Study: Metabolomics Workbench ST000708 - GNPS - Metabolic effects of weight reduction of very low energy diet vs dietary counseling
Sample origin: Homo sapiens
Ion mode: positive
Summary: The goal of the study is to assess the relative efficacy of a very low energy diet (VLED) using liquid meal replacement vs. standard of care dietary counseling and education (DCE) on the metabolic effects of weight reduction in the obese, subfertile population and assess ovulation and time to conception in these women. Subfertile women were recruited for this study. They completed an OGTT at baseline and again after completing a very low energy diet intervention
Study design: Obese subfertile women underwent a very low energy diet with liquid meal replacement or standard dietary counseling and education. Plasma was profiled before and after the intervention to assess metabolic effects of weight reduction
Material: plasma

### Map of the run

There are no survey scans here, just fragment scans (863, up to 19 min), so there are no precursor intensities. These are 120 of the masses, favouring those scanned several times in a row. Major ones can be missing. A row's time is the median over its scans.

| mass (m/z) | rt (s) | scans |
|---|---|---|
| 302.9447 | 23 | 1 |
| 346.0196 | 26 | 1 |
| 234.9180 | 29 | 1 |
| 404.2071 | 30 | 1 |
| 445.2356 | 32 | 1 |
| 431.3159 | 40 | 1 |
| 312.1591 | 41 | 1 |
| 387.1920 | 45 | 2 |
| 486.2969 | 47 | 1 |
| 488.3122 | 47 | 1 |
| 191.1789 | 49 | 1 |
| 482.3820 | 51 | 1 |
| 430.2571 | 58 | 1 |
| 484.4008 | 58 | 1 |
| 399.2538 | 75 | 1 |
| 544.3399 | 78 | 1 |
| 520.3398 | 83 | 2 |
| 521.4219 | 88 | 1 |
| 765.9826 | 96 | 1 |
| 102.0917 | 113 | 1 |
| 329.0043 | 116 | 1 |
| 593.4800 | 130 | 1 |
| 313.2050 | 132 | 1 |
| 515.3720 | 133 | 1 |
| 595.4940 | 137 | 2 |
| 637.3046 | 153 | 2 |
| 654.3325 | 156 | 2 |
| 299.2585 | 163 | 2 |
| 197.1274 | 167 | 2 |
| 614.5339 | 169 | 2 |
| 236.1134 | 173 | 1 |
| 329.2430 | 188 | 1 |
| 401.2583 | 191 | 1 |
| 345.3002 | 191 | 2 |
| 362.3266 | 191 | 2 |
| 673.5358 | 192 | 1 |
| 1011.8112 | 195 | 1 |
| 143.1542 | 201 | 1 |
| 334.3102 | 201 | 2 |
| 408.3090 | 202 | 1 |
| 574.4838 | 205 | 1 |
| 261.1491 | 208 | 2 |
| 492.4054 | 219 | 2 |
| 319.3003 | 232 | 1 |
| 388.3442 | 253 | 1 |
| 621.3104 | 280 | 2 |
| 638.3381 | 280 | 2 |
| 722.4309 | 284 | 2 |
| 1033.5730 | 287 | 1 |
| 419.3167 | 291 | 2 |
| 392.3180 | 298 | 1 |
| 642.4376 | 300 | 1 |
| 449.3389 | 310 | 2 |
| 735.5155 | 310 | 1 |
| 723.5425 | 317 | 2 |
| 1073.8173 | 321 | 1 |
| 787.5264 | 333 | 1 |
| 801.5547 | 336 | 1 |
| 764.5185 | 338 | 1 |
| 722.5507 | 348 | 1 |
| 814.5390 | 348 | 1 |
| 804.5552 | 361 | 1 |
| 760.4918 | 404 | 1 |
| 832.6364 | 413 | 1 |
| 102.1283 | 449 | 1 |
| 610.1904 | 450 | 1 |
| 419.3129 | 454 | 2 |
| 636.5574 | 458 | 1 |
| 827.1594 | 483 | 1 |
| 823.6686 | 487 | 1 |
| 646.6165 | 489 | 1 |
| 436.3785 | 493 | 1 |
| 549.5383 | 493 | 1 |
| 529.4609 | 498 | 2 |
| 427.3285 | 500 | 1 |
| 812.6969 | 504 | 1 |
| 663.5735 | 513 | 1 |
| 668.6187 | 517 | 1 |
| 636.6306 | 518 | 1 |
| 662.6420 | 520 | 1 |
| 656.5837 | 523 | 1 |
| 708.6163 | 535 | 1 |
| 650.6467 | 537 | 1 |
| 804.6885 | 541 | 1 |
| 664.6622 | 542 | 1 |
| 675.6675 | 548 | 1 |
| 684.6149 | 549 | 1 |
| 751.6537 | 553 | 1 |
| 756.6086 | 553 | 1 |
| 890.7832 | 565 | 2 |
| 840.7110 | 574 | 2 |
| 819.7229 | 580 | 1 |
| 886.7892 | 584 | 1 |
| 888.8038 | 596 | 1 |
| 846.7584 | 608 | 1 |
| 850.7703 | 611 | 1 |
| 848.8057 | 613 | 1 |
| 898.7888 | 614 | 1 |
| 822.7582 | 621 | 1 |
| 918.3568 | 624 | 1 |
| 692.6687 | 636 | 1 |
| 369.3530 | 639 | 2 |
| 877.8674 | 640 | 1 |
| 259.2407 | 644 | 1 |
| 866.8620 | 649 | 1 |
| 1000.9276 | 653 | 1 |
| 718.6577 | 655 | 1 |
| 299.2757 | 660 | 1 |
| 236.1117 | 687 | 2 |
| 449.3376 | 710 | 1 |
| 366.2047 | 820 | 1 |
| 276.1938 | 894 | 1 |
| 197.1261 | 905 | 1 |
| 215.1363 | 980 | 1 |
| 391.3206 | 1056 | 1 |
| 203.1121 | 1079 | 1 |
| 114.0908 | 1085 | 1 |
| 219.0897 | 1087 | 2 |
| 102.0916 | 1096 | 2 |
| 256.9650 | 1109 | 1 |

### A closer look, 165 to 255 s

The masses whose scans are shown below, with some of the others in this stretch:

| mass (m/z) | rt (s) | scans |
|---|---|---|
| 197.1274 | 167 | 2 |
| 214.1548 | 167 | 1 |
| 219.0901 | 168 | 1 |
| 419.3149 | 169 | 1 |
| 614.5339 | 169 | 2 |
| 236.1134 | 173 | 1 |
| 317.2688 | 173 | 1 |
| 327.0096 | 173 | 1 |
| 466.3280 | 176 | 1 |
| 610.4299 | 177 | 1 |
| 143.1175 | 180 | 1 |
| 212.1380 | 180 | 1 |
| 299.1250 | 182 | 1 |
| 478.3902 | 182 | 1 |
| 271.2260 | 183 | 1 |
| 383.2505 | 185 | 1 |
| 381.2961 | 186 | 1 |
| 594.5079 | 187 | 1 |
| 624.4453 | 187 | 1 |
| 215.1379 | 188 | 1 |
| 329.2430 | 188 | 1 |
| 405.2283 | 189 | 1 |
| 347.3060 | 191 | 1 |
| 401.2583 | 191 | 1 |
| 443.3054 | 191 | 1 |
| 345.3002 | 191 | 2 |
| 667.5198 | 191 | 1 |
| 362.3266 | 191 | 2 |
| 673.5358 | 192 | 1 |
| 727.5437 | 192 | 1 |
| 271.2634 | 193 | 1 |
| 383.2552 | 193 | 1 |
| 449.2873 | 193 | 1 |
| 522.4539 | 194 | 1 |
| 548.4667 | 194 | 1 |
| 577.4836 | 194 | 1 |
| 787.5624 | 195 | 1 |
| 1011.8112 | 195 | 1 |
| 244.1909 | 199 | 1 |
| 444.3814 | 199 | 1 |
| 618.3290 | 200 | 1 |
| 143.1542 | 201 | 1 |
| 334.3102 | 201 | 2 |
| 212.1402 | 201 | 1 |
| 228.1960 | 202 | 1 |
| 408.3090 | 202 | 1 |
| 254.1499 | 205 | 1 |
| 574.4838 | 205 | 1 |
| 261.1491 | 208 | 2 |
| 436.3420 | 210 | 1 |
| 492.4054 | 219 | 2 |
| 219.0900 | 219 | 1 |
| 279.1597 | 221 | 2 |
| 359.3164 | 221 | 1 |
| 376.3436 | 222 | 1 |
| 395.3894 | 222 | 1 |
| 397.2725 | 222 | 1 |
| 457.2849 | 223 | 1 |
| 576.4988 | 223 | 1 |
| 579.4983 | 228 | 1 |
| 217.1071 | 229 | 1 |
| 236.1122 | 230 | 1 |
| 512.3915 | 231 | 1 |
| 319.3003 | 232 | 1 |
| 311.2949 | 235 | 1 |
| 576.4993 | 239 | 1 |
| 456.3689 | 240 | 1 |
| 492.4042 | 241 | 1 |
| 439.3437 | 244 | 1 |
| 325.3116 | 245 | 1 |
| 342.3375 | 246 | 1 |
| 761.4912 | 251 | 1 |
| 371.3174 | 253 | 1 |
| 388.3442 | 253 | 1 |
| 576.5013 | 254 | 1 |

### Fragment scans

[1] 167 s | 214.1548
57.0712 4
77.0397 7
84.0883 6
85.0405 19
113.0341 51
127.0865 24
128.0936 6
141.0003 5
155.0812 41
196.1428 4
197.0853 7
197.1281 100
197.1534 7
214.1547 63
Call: Ion formula probably C10H20N3O2+.
Assigned peaks:
  m/z 77.0397 C6H5+
  m/z 85.0405 C3H5N2O+
  m/z 113.0341 C4H5N2O2+
  m/z 127.0865 C6H11N2O+
  m/z 155.0812 C7H11N2O2+
  m/z 197.1281 C10H17N2O2+
  m/z 214.1547 precursor

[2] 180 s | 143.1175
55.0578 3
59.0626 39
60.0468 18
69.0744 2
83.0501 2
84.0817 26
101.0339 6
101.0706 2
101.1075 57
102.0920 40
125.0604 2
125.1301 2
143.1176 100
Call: The ion is C7H15N2O+.
Assigned peaks:
  m/z 84.0817 C5H10N+
  m/z 101.1075 C5H13N2+
  m/z 102.0920 C5H12NO+
  m/z 143.1176 precursor

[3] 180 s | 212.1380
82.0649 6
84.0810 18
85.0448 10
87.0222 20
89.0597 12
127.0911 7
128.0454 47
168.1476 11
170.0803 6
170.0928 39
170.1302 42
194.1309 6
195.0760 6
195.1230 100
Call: Mass differences fit CO2 to 168.1476. Low-mass fragments fit 170.0928 C7H12N3O2+, 89.0597 C4H9O2+, 84.0810 C5H10N+, 82.0649 C5H8N+.

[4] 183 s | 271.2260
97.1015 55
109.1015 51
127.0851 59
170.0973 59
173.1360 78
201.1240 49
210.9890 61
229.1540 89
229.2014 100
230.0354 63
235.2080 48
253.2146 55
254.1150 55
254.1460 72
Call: Mass differences fit H2O to 253.2146. Low-mass fragments fit 109.1015 C8H13+, 97.1015 C7H13+.

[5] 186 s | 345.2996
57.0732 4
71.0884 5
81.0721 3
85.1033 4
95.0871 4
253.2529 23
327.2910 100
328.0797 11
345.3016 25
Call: Tentatively the lipid MG 17:0 (C20H40O4, [M+H]+). This scan alone may not settle the call.
Assigned peaks:
  m/z 253.2529 C17H33O+
  m/z 327.2910 C20H39O3+
  m/z 345.3016 precursor

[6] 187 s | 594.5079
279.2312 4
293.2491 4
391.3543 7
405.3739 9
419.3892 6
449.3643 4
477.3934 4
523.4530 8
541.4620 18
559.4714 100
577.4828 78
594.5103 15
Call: Ion C36H68NO5+, likely [M+NH4]+ of C36H64O5; structure open.
Assigned peaks:
  m/z 405.3739 C27H49O2+
  m/z 419.3892 C28H51O2+
  m/z 523.4530 C36H59O2+
  m/z 541.4620 C36H61O3+
  m/z 559.4714 C36H63O4+
  m/z 577.4828 C36H65O5+
  m/z 594.5103 precursor

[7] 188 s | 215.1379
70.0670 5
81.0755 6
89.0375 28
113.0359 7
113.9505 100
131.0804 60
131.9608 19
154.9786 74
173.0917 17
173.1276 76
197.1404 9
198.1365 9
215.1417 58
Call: Mass differences fit C2H2O to 173.1276, C3H6 to 173.0917.

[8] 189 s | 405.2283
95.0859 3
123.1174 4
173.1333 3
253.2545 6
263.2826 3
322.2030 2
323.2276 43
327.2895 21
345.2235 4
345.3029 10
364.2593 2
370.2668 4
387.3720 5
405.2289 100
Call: Low-mass fragments fit 173.1333 C13H17+, 123.1174 C9H15+, 95.0859 C7H11+.

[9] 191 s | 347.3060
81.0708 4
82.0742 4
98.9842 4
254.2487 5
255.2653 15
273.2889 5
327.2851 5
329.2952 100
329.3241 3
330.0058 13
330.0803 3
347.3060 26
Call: Ion formula probably C20H44O2P+. This scan alone may not settle the call.

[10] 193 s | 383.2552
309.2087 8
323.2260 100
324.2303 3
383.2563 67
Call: Elutes with scan 5, and the two masses fit one molecule, C20H40O4, as [M+H]+ there and [M+K]+ here. That would make the ion C20H40KO4+.

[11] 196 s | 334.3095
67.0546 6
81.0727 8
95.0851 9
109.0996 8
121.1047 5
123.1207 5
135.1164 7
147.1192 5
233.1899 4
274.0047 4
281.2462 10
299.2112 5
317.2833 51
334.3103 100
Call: The ion is C22H40NO+. This scan alone may not settle the call.
Assigned peaks:
  m/z 67.0546 C5H7+
  m/z 95.0851 C7H11+
  m/z 135.1164 C10H15+
  m/z 233.1899 C16H25O+
  m/z 317.2833 C22H37O+
  m/z 334.3103 precursor

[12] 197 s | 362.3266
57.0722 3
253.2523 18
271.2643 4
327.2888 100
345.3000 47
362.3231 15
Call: Elutes with scan 5, and the two masses fit one molecule, C20H40O4, as [M+H]+ there and [M+NH4]+ here. Likely the lipid MG 17:0 (C20H40O4, [M+NH4]+).
Assigned peaks:
  m/z 253.2523 C17H33O+
  m/z 271.2643 C17H35O2+
  m/z 327.2888 C20H39O3+
  m/z 345.3000 C20H41O4+

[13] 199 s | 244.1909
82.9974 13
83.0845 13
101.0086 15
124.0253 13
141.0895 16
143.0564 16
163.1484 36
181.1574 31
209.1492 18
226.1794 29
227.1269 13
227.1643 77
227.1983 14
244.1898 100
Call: Mass differences fit NH3 to 227.1643, H2O to 226.1794.

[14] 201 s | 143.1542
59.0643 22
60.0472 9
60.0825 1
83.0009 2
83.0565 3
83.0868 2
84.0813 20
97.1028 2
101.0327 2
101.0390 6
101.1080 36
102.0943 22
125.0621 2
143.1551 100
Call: Ion C8H19N2+, likely [M+H]+ of C8H18N2; structure open.

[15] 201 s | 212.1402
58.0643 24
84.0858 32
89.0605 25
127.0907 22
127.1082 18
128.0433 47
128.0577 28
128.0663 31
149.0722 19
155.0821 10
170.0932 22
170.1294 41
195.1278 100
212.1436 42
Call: Mass differences fit C2H2O to 170.1294, C3H6 to 170.0932. Low-mass fragments fit 155.0821 C7H11N2O2+, 89.0605 C4H9O2+.

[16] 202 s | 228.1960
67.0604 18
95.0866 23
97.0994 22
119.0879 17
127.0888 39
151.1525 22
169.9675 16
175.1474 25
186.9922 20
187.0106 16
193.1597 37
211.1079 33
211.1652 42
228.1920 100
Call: Mass differences fit H2O + NH3 to 193.1597. Low-mass fragments fit 95.0866 C7H11+.

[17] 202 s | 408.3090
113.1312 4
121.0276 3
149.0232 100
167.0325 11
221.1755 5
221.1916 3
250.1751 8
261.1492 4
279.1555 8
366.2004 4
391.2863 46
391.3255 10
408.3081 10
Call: Ion C24H42NO4+, likely [M+NH4]+ of C24H38O4; structure open. Class: Benzene and substituted derivatives.
Assigned peaks:
  m/z 149.0232 C8H5O3+
  m/z 221.1755 C11H25O4+
  m/z 391.2863 C24H39O4+
  m/z 408.3081 precursor

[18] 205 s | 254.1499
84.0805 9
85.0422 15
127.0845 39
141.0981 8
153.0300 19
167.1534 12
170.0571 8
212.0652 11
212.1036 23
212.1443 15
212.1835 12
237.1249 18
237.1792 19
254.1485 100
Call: Mass differences fit C3H6 to 212.1036. Low-mass fragments fit 153.0300 C6H5N2O3+, 84.0805 C5H10N+.

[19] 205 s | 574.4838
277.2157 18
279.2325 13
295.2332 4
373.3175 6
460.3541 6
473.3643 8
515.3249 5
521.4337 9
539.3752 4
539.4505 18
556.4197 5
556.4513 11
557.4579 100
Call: The ion is C36H64NO4+.
Assigned peaks:
  m/z 277.2157 C18H29O2+
  m/z 279.2325 C18H31O2+
  m/z 473.3643 C30H49O4+
  m/z 539.4505 C36H59O3+
  m/z 556.4513 C36H60O4+•
  m/z 557.4579 C36H61O4+

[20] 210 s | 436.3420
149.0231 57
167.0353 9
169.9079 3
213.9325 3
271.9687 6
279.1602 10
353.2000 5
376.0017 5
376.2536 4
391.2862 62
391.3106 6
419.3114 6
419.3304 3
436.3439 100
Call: Ion formula probably C26H46NO4+. This scan alone may not settle the call.
Assigned peaks:
  m/z 149.0231 C8H5O3+
  m/z 167.0353 C8H7O4+
  m/z 279.1602 C16H23O4+
  m/z 391.2862 C24H39O4+
  m/z 436.3439 precursor
Candidates for C26H42O4 [M+NH4]+, with the chance of each:
  2-octadecoxycarbonylbenzoic acid, CCCCCCCCCCCCCCCCCCOC(=O)c1ccccc1C(=O)O: 0.11
  Dinonyl phthalate, CCCCCCCCCOC(=O)c1ccccc1C(=O)OCCCCCCCCC: 0.10
  Octyl decyl phthalate, CCCCCCCCCCOC(=O)c1ccccc1C(=O)OCCCCCCCC: 0.05
  1-O-heptyl 2-O-undecyl benzene-1,2-dicarboxylate, CCCCCCCCCCCOC(=O)c1ccccc1C(=O)OCCCCCCC: 0.03
  none of these: 0.71

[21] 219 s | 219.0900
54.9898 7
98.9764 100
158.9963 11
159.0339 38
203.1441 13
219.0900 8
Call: Likely metal adduct ion.

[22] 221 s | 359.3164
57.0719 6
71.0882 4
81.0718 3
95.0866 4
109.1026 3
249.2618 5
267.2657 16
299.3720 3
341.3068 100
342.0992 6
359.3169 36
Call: Tentatively the lipid MG 18:0 (C21H42O4, [M+H]+). This scan alone may not settle the call.
Assigned peaks:
  m/z 95.0866 C7H11+
  m/z 341.3068 C21H41O3+
  m/z 359.3169 precursor

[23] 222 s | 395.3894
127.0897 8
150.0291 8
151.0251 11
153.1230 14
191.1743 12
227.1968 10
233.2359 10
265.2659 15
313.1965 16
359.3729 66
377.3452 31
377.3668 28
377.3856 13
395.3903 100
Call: The ion is C26H51O2+. This scan alone may not settle the call.

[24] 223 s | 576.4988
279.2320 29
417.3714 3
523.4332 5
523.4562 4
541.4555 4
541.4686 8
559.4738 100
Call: Mass differences fit NH3 to 559.4738. Tentative formulas, best first: C36H66NO4+, score 0.83. If right, neutral C36H62O4, [M+NH4]+. Assuming C36H66NO4+: fragment formulas: 559.4738 C36H63O4+, 279.2320 C18H31O2+.

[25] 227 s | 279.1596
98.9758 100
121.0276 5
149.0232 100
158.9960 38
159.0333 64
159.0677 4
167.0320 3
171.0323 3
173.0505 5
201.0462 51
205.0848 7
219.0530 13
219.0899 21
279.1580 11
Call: Probably not a sample metabolite as such: calcium adduct ion, CaC10H27N2O4+.

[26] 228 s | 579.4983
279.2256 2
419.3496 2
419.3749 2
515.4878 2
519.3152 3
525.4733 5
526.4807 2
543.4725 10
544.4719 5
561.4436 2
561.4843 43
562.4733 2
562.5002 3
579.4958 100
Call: Tentative formulas, best first: C31H67N2O7+, score 0.08.

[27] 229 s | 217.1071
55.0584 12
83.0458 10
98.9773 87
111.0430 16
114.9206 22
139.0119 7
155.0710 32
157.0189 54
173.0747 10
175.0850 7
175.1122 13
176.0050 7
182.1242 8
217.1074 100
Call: Ion formula probably C10H17O5+. The call may need more than this one scan. Much of the strong signal is not assigned to this ion.

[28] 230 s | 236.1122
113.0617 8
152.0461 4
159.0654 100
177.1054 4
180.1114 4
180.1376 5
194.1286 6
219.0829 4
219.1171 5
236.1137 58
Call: [M+NH4]+ of C9H14O6; probably triacetin, CC(=O)OCC(COC(C)=O)OC(C)=O or a near isomer.
Assigned peaks:
  m/z 159.0654 C7H11O4+
  m/z 236.1137 precursor
Candidates for C9H14O6 [M+NH4]+, with the chance of each:
  triacetin, CC(=O)OCC(COC(C)=O)OC(C)=O: 0.39
  none of these: 0.61

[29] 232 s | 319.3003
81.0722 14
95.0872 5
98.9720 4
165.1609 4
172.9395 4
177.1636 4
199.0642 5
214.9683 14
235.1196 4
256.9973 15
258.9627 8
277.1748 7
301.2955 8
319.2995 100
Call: Ion formula probably C22H39O+. This scan alone may not settle the call.

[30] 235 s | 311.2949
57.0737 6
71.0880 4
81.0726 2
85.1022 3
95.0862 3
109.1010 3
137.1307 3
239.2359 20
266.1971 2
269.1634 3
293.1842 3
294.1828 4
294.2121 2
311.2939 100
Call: The ion is C20H39O2+. This scan alone may not settle the call.

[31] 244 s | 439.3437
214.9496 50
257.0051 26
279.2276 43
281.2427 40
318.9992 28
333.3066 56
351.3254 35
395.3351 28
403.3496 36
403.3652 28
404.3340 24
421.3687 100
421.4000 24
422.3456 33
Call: Ion formula probably C26H47O5+. This scan alone may not settle the call.

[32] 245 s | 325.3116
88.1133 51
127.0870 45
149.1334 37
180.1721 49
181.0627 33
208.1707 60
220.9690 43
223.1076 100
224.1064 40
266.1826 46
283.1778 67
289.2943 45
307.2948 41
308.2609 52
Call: Low-mass fragments fit 88.1133 C5H14N+.

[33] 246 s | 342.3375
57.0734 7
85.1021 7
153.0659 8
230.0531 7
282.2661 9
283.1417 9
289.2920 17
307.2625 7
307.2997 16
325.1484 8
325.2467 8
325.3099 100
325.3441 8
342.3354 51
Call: The ion is C21H44NO2+.
Assigned peaks:
  m/z 85.1021 C6H13+
  m/z 307.2997 C21H39O+
  m/z 325.3099 C21H41O2+
  m/z 342.3354 precursor

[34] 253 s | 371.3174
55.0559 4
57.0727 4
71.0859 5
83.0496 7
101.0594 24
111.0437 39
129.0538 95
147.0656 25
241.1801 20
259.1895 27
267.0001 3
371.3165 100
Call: C22H42O4, seen as [M+H]+. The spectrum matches Di(2-ethylhexyl) adipate, CCCCC(CC)COC(=O)CCCCC(=O)OCC(CC)CCCC (MSI level 2). No standard was run, so an isomer is possible. Compound class: Lipids and lipid-like molecules > Fatty Acyls.
Assigned peaks:
  m/z 71.0859 C5H11+
  m/z 83.0496 C5H7O+
  m/z 101.0594 C5H9O2+
  m/z 111.0437 C6H7O2+
  m/z 147.0656 C6H11O4+
  m/z 241.1801 C14H25O3+ from *C(=O)CCCCC(=O)OCC(CC)CCCC
  m/z 371.3165 precursor

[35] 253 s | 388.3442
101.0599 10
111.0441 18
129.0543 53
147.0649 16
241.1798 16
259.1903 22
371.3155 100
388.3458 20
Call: Appears at about the same time as scan 34, and together they fit one molecule, C22H42O4, as [M+H]+ there and [M+NH4]+ here. [M+NH4]+ of C22H42O4, probably Di(2-ethylhexyl) adipate, CCCCC(CC)COC(=O)CCCCC(=O)OCC(CC)CCCC. Class: Fatty Acyls.
Assigned peaks:
  m/z 101.0599 C5H9O2+
  m/z 111.0441 C6H7O2+
  m/z 129.0543 C6H9O3+
  m/z 147.0649 C6H11O4+
  m/z 259.1903 C14H27O4+ from *OC(=O)CCCCC(=O)OCC(CC)CCCC
  m/z 371.3155 C22H43O4+
  m/z 388.3458 precursor
Candidates for C22H42O4 [M+NH4]+, with the chance of each:
  Di(2-ethylhexyl) adipate, CCCCC(CC)COC(=O)CCCCC(=O)OCC(CC)CCCC: 0.85
  Dioctyl adipate, CCCCCCCCOC(=O)CCCCC(=O)OCCCCCCCC: 0.07
  none of these: 0.08

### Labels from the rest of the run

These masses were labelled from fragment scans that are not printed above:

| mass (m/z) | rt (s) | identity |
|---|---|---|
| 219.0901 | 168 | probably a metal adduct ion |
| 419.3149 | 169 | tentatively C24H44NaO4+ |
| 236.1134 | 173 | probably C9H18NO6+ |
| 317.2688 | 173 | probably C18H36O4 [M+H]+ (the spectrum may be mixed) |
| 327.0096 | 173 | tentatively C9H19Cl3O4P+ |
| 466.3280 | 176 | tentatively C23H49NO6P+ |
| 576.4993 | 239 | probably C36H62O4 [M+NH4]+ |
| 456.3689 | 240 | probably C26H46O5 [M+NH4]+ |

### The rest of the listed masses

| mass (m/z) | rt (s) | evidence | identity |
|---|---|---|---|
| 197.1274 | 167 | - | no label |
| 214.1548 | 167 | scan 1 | tentatively C10H20N3O2+ |
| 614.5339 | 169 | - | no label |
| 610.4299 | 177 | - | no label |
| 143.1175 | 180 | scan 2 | C7H15N2O+ |
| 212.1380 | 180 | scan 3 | no label |
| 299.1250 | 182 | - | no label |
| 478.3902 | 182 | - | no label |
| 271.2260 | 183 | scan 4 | no label |
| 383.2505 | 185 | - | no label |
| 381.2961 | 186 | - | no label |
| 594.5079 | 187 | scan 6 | probably C36H64O5 [M+NH4]+ |
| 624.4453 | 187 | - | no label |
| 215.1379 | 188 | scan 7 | no label |
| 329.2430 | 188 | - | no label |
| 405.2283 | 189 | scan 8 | no label |
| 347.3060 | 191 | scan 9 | tentatively C20H44O2P+ |
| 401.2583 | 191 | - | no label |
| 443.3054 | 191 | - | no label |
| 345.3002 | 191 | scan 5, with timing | probably [M+H]+ of the molecule that gives 362.3266 (likely MG 17:0) |
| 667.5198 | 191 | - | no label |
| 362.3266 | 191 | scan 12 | likely MG 17:0, C20H40O4 [M+NH4]+ |
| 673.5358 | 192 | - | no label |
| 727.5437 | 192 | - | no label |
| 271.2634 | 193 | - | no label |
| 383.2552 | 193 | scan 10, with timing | probably [M+K]+ of the molecule that gives 362.3266 (likely MG 17:0) |
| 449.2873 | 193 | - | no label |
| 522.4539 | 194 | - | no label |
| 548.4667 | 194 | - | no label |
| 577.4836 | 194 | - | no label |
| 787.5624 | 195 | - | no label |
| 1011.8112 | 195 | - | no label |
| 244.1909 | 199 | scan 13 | no label |
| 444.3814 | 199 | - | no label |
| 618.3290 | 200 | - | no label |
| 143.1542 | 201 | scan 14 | probably C8H18N2 [M+H]+ |
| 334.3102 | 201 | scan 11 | probably C22H40NO+ |
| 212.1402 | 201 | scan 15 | no label |
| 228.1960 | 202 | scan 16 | no label |
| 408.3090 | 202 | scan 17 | probably C24H38O4 [M+NH4]+ |
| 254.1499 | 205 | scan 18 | no label |
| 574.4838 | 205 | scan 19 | C36H64NO4+ |
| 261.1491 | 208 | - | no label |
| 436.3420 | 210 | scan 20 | tentatively C26H46NO4+ |
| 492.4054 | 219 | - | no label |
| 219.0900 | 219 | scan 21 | probably a metal adduct ion |
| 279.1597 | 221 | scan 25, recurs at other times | probably a calcium adduct ion (perhaps background, or a peak's tail) |
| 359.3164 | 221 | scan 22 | tentatively MG 18:0, C21H42O4 [M+H]+ |
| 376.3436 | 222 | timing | probably [M+NH4]+ of the molecule that gives 359.3164 (tentatively MG 18:0) |
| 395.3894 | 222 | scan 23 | probably C26H51O2+ |
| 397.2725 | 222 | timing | probably [M+K]+ of the molecule that gives 359.3164 (tentatively MG 18:0) |
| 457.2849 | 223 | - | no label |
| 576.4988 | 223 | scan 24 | no label |
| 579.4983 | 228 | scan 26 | no label |
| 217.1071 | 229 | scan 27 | tentatively C10H17O5+ (the spectrum may be mixed) |
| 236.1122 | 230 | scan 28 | likely triacetin or an isomer, C9H14O6 [M+NH4]+ |
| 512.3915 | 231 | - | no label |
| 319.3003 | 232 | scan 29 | tentatively C22H39O+ |
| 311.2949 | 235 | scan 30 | probably C20H39O2+ |
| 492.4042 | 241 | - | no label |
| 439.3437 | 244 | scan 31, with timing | probably [M+H]+ of the molecule that gives 456.3689 (C26H46O5) |
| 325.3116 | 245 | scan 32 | no label |
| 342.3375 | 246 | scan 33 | C21H44NO2+ |
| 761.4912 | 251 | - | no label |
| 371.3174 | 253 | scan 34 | putatively Di(2-ethylhexyl) adipate, C22H42O4 [M+H]+, usually a lab contaminant |
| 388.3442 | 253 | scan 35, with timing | probably [M+NH4]+ of the molecule that gives 371.3174 (putatively Di(2-ethylhexyl) adipate), usually a lab contaminant |
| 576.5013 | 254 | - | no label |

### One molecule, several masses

- At 191 s, 3 masses probably come from one molecule, likely MG 17:0 (C20H40O4): 362.3266 [M+NH4]+, 345.3002 [M+H]+ and 383.2552 [M+K]+.
- At 221 s, 3 masses probably come from one molecule, tentatively MG 18:0 (C21H42O4): 359.3164 [M+H]+, 376.3436 [M+NH4]+ and 397.2725 [M+K]+.
- At 240 s, 2 masses probably come from one molecule, C26H46O5: 456.3689 [M+NH4]+ and 439.3437 [M+H]+.
- At 253 s, 2 masses probably come from one molecule, putatively Di(2-ethylhexyl) adipate (C22H42O4), usually a lab contaminant: 371.3174 [M+H]+ and 388.3442 [M+NH4]+.